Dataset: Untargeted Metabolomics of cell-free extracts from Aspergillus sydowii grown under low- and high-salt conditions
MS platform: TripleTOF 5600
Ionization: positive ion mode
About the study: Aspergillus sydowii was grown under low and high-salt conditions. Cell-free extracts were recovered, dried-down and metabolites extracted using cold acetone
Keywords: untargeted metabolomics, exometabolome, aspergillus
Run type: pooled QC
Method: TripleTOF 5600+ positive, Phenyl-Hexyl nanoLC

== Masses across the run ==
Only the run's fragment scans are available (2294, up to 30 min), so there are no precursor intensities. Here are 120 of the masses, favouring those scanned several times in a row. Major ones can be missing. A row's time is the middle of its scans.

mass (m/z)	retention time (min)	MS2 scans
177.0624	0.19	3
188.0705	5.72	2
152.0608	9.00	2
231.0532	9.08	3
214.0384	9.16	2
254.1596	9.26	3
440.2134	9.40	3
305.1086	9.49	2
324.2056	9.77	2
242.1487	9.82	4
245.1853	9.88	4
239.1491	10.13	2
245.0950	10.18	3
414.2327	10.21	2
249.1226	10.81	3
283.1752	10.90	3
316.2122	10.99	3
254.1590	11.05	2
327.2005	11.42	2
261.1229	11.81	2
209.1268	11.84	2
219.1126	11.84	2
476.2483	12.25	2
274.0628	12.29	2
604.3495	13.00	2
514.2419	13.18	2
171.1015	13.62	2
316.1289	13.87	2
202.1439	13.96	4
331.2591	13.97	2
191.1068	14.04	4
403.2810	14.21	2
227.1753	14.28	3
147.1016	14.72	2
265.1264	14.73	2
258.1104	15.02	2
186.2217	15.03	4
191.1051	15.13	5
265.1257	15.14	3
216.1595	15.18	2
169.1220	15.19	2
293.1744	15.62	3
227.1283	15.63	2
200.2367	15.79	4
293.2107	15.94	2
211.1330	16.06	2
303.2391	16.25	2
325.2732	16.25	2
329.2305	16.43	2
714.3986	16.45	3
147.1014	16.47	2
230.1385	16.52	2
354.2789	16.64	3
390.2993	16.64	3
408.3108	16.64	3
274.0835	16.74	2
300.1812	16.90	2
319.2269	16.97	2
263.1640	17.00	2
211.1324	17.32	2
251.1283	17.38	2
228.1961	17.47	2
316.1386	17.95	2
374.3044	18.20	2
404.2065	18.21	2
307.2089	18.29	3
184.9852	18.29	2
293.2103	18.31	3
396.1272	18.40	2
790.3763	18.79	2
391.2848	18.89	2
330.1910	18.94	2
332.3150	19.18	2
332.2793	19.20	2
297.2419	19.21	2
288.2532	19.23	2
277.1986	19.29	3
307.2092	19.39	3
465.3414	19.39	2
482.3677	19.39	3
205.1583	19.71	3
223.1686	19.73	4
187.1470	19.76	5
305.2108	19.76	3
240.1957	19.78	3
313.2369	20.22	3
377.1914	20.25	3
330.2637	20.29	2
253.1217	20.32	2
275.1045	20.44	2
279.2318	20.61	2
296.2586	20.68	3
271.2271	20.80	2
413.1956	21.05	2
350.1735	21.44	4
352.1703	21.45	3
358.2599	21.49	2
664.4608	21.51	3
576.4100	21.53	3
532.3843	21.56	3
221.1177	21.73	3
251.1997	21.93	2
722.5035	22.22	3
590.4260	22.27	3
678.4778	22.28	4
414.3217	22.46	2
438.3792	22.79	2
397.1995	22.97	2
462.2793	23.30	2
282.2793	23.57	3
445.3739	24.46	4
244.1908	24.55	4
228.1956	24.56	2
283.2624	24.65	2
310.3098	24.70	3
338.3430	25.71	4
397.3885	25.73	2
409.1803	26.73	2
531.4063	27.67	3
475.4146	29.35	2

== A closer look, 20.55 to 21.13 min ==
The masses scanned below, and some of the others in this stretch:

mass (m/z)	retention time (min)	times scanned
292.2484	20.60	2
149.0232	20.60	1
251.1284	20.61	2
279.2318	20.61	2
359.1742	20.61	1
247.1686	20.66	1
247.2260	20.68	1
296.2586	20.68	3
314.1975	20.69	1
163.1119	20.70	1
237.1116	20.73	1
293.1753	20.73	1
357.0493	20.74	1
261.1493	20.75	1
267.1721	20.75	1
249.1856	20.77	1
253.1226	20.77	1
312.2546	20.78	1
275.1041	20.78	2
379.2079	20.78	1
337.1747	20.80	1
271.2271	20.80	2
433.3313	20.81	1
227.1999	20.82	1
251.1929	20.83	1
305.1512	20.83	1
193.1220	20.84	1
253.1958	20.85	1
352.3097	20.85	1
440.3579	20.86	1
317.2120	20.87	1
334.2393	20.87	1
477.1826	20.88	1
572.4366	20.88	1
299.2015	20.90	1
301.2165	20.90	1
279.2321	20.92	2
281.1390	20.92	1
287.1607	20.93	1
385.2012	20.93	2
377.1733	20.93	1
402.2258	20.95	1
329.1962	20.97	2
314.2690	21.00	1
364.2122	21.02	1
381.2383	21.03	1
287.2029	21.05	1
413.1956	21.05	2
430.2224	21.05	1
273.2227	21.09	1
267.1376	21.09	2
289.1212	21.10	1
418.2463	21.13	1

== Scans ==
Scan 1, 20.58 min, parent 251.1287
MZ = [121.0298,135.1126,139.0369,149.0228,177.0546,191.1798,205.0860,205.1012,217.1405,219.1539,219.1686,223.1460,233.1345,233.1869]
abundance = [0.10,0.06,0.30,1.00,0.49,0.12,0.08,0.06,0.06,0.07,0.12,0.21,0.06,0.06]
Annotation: Ion C14H19O4+, likely [M+H]+ of C14H18O4; structure open. Likely class: Benzene and substituted derivatives. This scan alone may not settle the call.

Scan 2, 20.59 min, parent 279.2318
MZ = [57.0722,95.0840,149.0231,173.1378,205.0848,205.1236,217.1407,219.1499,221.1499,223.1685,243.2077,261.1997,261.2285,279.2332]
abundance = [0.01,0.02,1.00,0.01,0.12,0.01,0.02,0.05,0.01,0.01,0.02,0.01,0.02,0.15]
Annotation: Best ion formula, uncertain: C18H31O2+. This ion alone may not settle the call. Some main peaks are unassigned, so the spectrum may be mixed.

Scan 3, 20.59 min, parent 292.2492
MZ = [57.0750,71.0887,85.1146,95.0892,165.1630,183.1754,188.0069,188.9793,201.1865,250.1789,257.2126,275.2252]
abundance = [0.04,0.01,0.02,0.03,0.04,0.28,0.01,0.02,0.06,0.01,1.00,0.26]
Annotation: Neutral losses: H2O + NH3 to 257.2126. Probably MG 12:0, C15H30O4, as [M+NH4]+.

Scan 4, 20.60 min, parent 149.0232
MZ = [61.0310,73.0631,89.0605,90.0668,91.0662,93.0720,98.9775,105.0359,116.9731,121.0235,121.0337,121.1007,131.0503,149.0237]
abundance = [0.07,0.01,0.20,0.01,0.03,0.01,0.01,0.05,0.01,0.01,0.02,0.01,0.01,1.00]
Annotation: Best ion formula, uncertain: C8H5O3+. Possibly formed in the source.

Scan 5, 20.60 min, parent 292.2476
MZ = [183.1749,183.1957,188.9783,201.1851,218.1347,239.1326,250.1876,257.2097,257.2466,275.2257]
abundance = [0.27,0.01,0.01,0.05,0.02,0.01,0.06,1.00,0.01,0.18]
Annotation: Neutral losses: H2O + NH3 to 257.2097. Probably MG 12:0, C15H30O4, as [M+NH4]+.

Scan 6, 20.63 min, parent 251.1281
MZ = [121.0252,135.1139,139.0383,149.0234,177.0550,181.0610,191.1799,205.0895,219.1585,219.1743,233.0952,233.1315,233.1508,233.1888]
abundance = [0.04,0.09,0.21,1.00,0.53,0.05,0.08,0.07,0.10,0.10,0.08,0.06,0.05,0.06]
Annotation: Ion C14H19O4+, likely [M+H]+ of C14H18O4; structure open. Likely class: Benzene and substituted derivatives. This scan alone may not settle the call.

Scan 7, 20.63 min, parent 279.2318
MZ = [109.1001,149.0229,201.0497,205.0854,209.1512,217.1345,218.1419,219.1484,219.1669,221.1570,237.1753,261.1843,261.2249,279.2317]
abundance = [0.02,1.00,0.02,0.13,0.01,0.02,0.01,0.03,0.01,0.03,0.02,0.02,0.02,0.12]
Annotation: Best ion formula, uncertain: C18H31O2+. This ion alone may not settle the call. Some main peaks are unassigned, so the spectrum may be mixed.

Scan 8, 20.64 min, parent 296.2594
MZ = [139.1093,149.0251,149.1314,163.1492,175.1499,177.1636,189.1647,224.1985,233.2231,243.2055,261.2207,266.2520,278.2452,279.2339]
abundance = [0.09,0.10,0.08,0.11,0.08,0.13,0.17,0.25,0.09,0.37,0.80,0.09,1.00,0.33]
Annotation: Neutral losses: NH3 to 279.2339. Composition C18H34NO2+; not identified further.

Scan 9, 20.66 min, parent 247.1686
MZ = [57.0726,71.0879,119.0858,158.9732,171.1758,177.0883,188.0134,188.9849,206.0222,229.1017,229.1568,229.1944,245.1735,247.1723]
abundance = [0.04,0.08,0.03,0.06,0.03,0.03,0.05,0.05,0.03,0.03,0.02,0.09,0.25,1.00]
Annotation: Fragments with one fitting formula: 171.1758 C11H23O+, 119.0858 C9H11+.

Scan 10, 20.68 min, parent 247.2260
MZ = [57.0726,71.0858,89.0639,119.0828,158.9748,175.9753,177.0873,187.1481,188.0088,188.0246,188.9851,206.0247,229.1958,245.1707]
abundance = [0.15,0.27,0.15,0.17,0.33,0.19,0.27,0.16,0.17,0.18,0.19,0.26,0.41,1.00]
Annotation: Fragments with one fitting formula: 71.0858 C5H11+.

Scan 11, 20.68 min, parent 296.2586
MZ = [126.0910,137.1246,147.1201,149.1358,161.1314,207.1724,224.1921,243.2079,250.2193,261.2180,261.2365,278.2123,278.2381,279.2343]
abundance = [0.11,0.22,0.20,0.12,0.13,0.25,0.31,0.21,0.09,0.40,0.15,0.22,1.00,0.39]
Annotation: Composition C18H34NO2+; not identified further. This scan alone may not settle the call.

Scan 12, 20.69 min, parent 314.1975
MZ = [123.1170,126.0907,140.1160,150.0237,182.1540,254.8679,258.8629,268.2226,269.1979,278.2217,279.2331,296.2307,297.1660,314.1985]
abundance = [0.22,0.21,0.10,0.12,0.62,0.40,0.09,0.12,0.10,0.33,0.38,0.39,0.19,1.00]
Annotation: Neutral losses: HCl to 278.2217. Fragments with one fitting formula: 123.1170 C9H15+.

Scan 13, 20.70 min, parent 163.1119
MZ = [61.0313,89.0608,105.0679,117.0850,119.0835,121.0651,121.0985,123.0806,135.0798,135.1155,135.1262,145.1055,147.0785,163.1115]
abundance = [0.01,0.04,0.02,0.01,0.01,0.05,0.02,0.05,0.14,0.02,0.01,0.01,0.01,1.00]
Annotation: Neutral losses: C2H4 to 135.0798, C3H6 to 121.0651. Composition C11H15O+; not identified further. This scan alone may not settle the call.

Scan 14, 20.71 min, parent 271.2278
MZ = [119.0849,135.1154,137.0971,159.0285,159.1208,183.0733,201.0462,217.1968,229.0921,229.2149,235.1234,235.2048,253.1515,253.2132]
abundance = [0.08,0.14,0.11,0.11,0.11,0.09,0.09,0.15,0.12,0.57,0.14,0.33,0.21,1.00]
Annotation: Neutral losses: 3 H2O to 217.1968. Best ion formula, uncertain: C16H31O3+.

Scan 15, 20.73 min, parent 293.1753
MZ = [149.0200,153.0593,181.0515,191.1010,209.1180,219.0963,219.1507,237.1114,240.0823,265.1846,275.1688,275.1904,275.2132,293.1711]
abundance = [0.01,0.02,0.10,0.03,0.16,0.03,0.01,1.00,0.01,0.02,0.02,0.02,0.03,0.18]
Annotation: Best ion formula, uncertain: C17H25O4+. This scan alone may not settle the call.

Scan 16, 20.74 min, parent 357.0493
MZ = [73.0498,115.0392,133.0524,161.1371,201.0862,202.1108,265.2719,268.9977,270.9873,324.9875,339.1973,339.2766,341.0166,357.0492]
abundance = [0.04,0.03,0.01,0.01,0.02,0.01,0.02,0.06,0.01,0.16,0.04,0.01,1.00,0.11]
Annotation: Likely siloxane background ion.

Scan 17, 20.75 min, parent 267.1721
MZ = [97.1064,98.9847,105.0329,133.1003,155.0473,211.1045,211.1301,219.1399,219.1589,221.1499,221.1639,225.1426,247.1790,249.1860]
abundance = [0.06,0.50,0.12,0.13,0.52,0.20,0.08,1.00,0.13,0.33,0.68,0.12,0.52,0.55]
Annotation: Ion C12H28O4P+, likely [M+H]+ of C12H27O4P; structure open.

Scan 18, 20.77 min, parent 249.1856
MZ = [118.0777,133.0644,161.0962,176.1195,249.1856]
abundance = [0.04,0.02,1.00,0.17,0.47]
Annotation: Ion C16H25O2+, likely [M+H]+ of C16H24O2; structure open.
Ranked candidates for C16H24O2 [M+H]+:
2,5-bis(2-methylbutan-2-yl)cyclohexa-2,5-diene-1,4-dione, CCC(C)(C)C1=CC(=O)C(C(C)(C)CC)=CC1=O, p=0.28
1-(3,3-dimethyl-2H-1-benzofuran-5-yl)-3-methylpentan-1-ol, CCC(C)CC(O)c1ccc2c(c1)C(C)(C)CO2, p=0.06
1-(2,2-dimethyl-3H-1-benzofuran-5-yl)-2-methylpentan-1-ol, CCCC(C)C(O)c1ccc2c(c1)CC(C)(C)O2, p=0.06
CC(C)C(C)C(O)c1ccc2c(c1)C(C)(C)CO2, p=0.03
not listed, p=0.57

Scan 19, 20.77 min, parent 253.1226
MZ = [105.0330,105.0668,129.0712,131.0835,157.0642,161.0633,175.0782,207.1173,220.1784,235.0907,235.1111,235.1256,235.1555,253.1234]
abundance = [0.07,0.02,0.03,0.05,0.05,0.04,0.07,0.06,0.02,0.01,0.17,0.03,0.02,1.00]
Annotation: Neutral losses: CH2O2 to 207.1173. Ion C17H17O2+, likely [M+H]+ of C17H16O2; structure open. This scan alone may not settle the call.
Ranked candidates for C17H16O2 [M+H]+:
2-methyl-1,4-diphenylbutane-1,4-dione, CC(CC(=O)c1ccccc1)C(=O)c1ccccc1, p=0.07
1,5-diphenylpentane-1,5-dione, O=C(CCCC(=O)c1ccccc1)c1ccccc1, p=0.03
not listed, p=0.90

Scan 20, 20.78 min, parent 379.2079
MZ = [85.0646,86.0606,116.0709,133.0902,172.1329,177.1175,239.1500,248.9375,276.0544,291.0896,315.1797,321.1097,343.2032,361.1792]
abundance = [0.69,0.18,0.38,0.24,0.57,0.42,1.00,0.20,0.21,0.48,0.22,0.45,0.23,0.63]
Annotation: Fragments with one fitting formula: 116.0709 C5H10NO2+, 86.0606 C4H8NO+.

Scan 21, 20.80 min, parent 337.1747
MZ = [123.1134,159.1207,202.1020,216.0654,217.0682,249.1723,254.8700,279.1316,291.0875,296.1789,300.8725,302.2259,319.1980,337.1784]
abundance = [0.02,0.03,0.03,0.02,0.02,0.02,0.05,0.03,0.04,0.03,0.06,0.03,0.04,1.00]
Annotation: Best ion formula, uncertain: C20H26NaO3+. This ion alone may not settle the call.

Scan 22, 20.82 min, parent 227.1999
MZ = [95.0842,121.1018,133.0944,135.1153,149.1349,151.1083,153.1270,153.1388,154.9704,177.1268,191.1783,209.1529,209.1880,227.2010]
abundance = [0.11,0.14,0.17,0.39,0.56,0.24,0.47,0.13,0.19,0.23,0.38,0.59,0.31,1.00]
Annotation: Neutral losses: 2 H2O to 191.1783. Composition C14H27O2+; not identified further. This scan alone may not settle the call.

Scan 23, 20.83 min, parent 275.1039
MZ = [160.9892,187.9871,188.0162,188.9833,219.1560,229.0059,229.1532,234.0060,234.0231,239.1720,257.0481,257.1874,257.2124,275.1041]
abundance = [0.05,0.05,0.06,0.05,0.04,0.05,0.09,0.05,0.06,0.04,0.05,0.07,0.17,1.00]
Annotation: Appears at about the same time as scan 19, and together they fit one molecule, C17H16O2, as [M+H]+ there and [M+Na]+ here. So this ion is probably C17H16NaO2+.

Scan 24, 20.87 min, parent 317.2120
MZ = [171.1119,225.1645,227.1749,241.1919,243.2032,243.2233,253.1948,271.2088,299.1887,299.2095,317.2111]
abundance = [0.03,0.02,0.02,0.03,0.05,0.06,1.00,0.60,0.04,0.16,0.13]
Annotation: Composition C20H29O3+; not identified further.

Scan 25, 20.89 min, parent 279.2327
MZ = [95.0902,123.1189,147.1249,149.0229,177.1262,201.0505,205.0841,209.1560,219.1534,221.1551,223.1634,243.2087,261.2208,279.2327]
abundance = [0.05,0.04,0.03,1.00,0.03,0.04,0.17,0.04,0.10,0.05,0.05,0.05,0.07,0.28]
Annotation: Best ion formula, uncertain: C18H31O2+. This scan alone may not settle the call. Some main peaks are unassigned, so the spectrum may be mixed.

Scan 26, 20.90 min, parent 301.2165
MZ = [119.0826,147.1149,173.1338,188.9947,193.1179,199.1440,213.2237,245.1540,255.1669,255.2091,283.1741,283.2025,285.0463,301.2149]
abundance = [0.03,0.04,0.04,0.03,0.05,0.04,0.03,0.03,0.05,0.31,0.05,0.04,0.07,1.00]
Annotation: Composition C20H29O2+; not identified further.

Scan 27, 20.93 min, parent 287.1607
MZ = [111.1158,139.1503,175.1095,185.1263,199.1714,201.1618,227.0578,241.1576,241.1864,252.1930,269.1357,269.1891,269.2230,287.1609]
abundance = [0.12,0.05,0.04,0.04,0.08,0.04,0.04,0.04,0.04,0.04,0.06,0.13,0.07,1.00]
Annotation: Neutral losses: C3H2O3 to 201.1618. Best ion formula, uncertain: C16H24NaO3+. This ion alone may not settle the call.

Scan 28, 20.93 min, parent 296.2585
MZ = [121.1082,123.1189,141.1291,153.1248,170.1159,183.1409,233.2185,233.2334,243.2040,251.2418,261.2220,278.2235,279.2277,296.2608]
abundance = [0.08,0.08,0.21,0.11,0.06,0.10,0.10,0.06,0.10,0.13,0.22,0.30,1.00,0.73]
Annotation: Neutral losses: H2O + NH3 to 261.2220. Best ion formula, uncertain: C18H34NO2+.

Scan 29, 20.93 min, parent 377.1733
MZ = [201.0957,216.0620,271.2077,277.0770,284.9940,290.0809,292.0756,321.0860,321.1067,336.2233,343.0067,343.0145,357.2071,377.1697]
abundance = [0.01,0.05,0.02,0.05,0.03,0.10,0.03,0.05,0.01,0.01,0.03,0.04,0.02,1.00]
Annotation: Best ion formula, uncertain: C22H26NaO4+. This ion alone may not settle the call.

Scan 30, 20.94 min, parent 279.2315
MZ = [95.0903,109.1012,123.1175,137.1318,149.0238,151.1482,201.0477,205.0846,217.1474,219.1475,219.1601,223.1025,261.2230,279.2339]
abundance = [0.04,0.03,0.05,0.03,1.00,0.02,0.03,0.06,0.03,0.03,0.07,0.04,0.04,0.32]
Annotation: Best ion formula, uncertain: C18H31O2+. This scan alone may not settle the call. Some main peaks are unassigned, so the spectrum may be mixed.

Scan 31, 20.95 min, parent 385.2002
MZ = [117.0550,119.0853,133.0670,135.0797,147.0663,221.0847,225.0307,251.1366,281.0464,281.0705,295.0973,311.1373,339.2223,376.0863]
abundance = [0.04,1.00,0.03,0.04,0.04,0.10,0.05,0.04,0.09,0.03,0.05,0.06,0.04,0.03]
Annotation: Composition C23H29O5+; not identified further. This ion alone may not settle the call.

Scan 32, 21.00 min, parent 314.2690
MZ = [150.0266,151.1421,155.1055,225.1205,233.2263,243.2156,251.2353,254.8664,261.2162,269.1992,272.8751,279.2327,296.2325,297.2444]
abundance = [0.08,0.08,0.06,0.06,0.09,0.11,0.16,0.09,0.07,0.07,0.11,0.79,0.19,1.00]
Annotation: Composition C18H36NO3+; not identified further.

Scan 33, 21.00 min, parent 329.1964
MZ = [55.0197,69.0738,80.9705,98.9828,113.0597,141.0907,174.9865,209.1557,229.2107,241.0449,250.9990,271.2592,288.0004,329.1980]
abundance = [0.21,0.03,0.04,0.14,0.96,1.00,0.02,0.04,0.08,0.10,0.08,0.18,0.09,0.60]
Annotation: Best ion formula, uncertain: C17H29O6+. This ion alone may not settle the call.

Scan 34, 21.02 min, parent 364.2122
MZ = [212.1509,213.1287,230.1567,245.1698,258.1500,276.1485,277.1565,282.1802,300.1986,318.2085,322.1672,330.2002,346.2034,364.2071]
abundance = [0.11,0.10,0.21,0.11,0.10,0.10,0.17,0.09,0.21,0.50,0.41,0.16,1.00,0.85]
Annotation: Neutral losses: H2O to 346.2034, C3H6 to 322.1672, CH2O2 to 318.2085, CH2O2 + H2O to 300.1986.

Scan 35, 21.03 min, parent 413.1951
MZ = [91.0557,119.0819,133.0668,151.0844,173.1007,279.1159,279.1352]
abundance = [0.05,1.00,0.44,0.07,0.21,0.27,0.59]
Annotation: Composition C24H29O6+; not identified further. This scan alone may not settle the call.

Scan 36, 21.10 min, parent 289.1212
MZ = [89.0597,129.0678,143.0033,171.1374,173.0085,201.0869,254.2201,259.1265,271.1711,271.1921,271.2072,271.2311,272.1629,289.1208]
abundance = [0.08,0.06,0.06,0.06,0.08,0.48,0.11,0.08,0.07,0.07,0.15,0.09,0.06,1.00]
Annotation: Fragments with one fitting formula: 89.0597 C4H9O2+. Commonly read as 89.0597 (polyethylene glycol unit), though other structures fit.

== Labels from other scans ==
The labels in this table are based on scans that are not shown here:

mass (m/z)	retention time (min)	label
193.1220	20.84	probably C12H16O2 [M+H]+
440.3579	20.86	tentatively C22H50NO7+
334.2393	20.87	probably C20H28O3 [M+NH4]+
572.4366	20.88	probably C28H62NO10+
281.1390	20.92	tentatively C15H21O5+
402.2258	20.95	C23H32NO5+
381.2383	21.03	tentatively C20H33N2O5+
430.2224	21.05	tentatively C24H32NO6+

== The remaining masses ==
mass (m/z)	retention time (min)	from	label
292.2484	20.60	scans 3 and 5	likely MG 12:0, C15H30O4 [M+NH4]+
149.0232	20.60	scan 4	tentatively C8H5O3+
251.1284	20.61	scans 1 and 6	probably C14H18O4 [M+H]+
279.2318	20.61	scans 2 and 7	tentatively C18H31O2+ (the spectrum may be mixed)
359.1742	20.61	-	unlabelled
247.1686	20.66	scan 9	unlabelled
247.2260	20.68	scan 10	unlabelled
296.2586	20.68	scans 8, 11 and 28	probably C18H34NO2+
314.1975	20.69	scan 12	unlabelled
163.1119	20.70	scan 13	probably C11H15O+
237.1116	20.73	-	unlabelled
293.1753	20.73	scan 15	tentatively C17H25O4+
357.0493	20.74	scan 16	probably a siloxane background ion
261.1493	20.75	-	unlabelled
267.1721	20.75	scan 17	probably C12H27O4P [M+H]+
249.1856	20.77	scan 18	probably C16H24O2 [M+H]+
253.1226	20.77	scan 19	probably C17H16O2 [M+H]+
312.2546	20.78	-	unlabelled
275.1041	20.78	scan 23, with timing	probably [M+Na]+ of the molecule that gives 253.1226 (C17H16O2)
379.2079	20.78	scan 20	unlabelled
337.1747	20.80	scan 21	tentatively C20H26NaO3+
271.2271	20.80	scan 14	tentatively C16H31O3+
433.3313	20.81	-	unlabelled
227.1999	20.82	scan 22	probably C14H27O2+
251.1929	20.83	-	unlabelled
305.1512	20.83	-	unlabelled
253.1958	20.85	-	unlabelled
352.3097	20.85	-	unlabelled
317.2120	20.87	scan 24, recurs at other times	C20H29O3+ (perhaps background, or a peak's tail)
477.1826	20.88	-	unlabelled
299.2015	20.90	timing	probably [M+H-H2O]+ of the molecule that gives 334.2393 (C20H28O3)
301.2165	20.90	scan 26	C20H29O2+
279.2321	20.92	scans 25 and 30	tentatively C18H31O2+ (the spectrum may be mixed)
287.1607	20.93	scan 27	tentatively C16H24NaO3+
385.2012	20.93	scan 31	probably C23H29O5+
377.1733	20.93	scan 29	tentatively C22H26NaO4+
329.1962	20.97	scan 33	tentatively C17H29O6+
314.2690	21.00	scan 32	C18H36NO3+
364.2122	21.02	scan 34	unlabelled
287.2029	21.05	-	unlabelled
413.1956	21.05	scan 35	probably C24H29O6+
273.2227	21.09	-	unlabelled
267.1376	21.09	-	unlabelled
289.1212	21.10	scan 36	unlabelled
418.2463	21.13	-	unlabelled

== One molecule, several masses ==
- At 20.77 min, 2 masses probably come from one molecule, C17H16O2: 253.1226 [M+H]+ and 275.1041 [M+Na]+.
- At 20.87 min, 2 masses probably come from one molecule, C20H28O3: 334.2393 [M+NH4]+ and 299.2015 [M+H-H2O]+.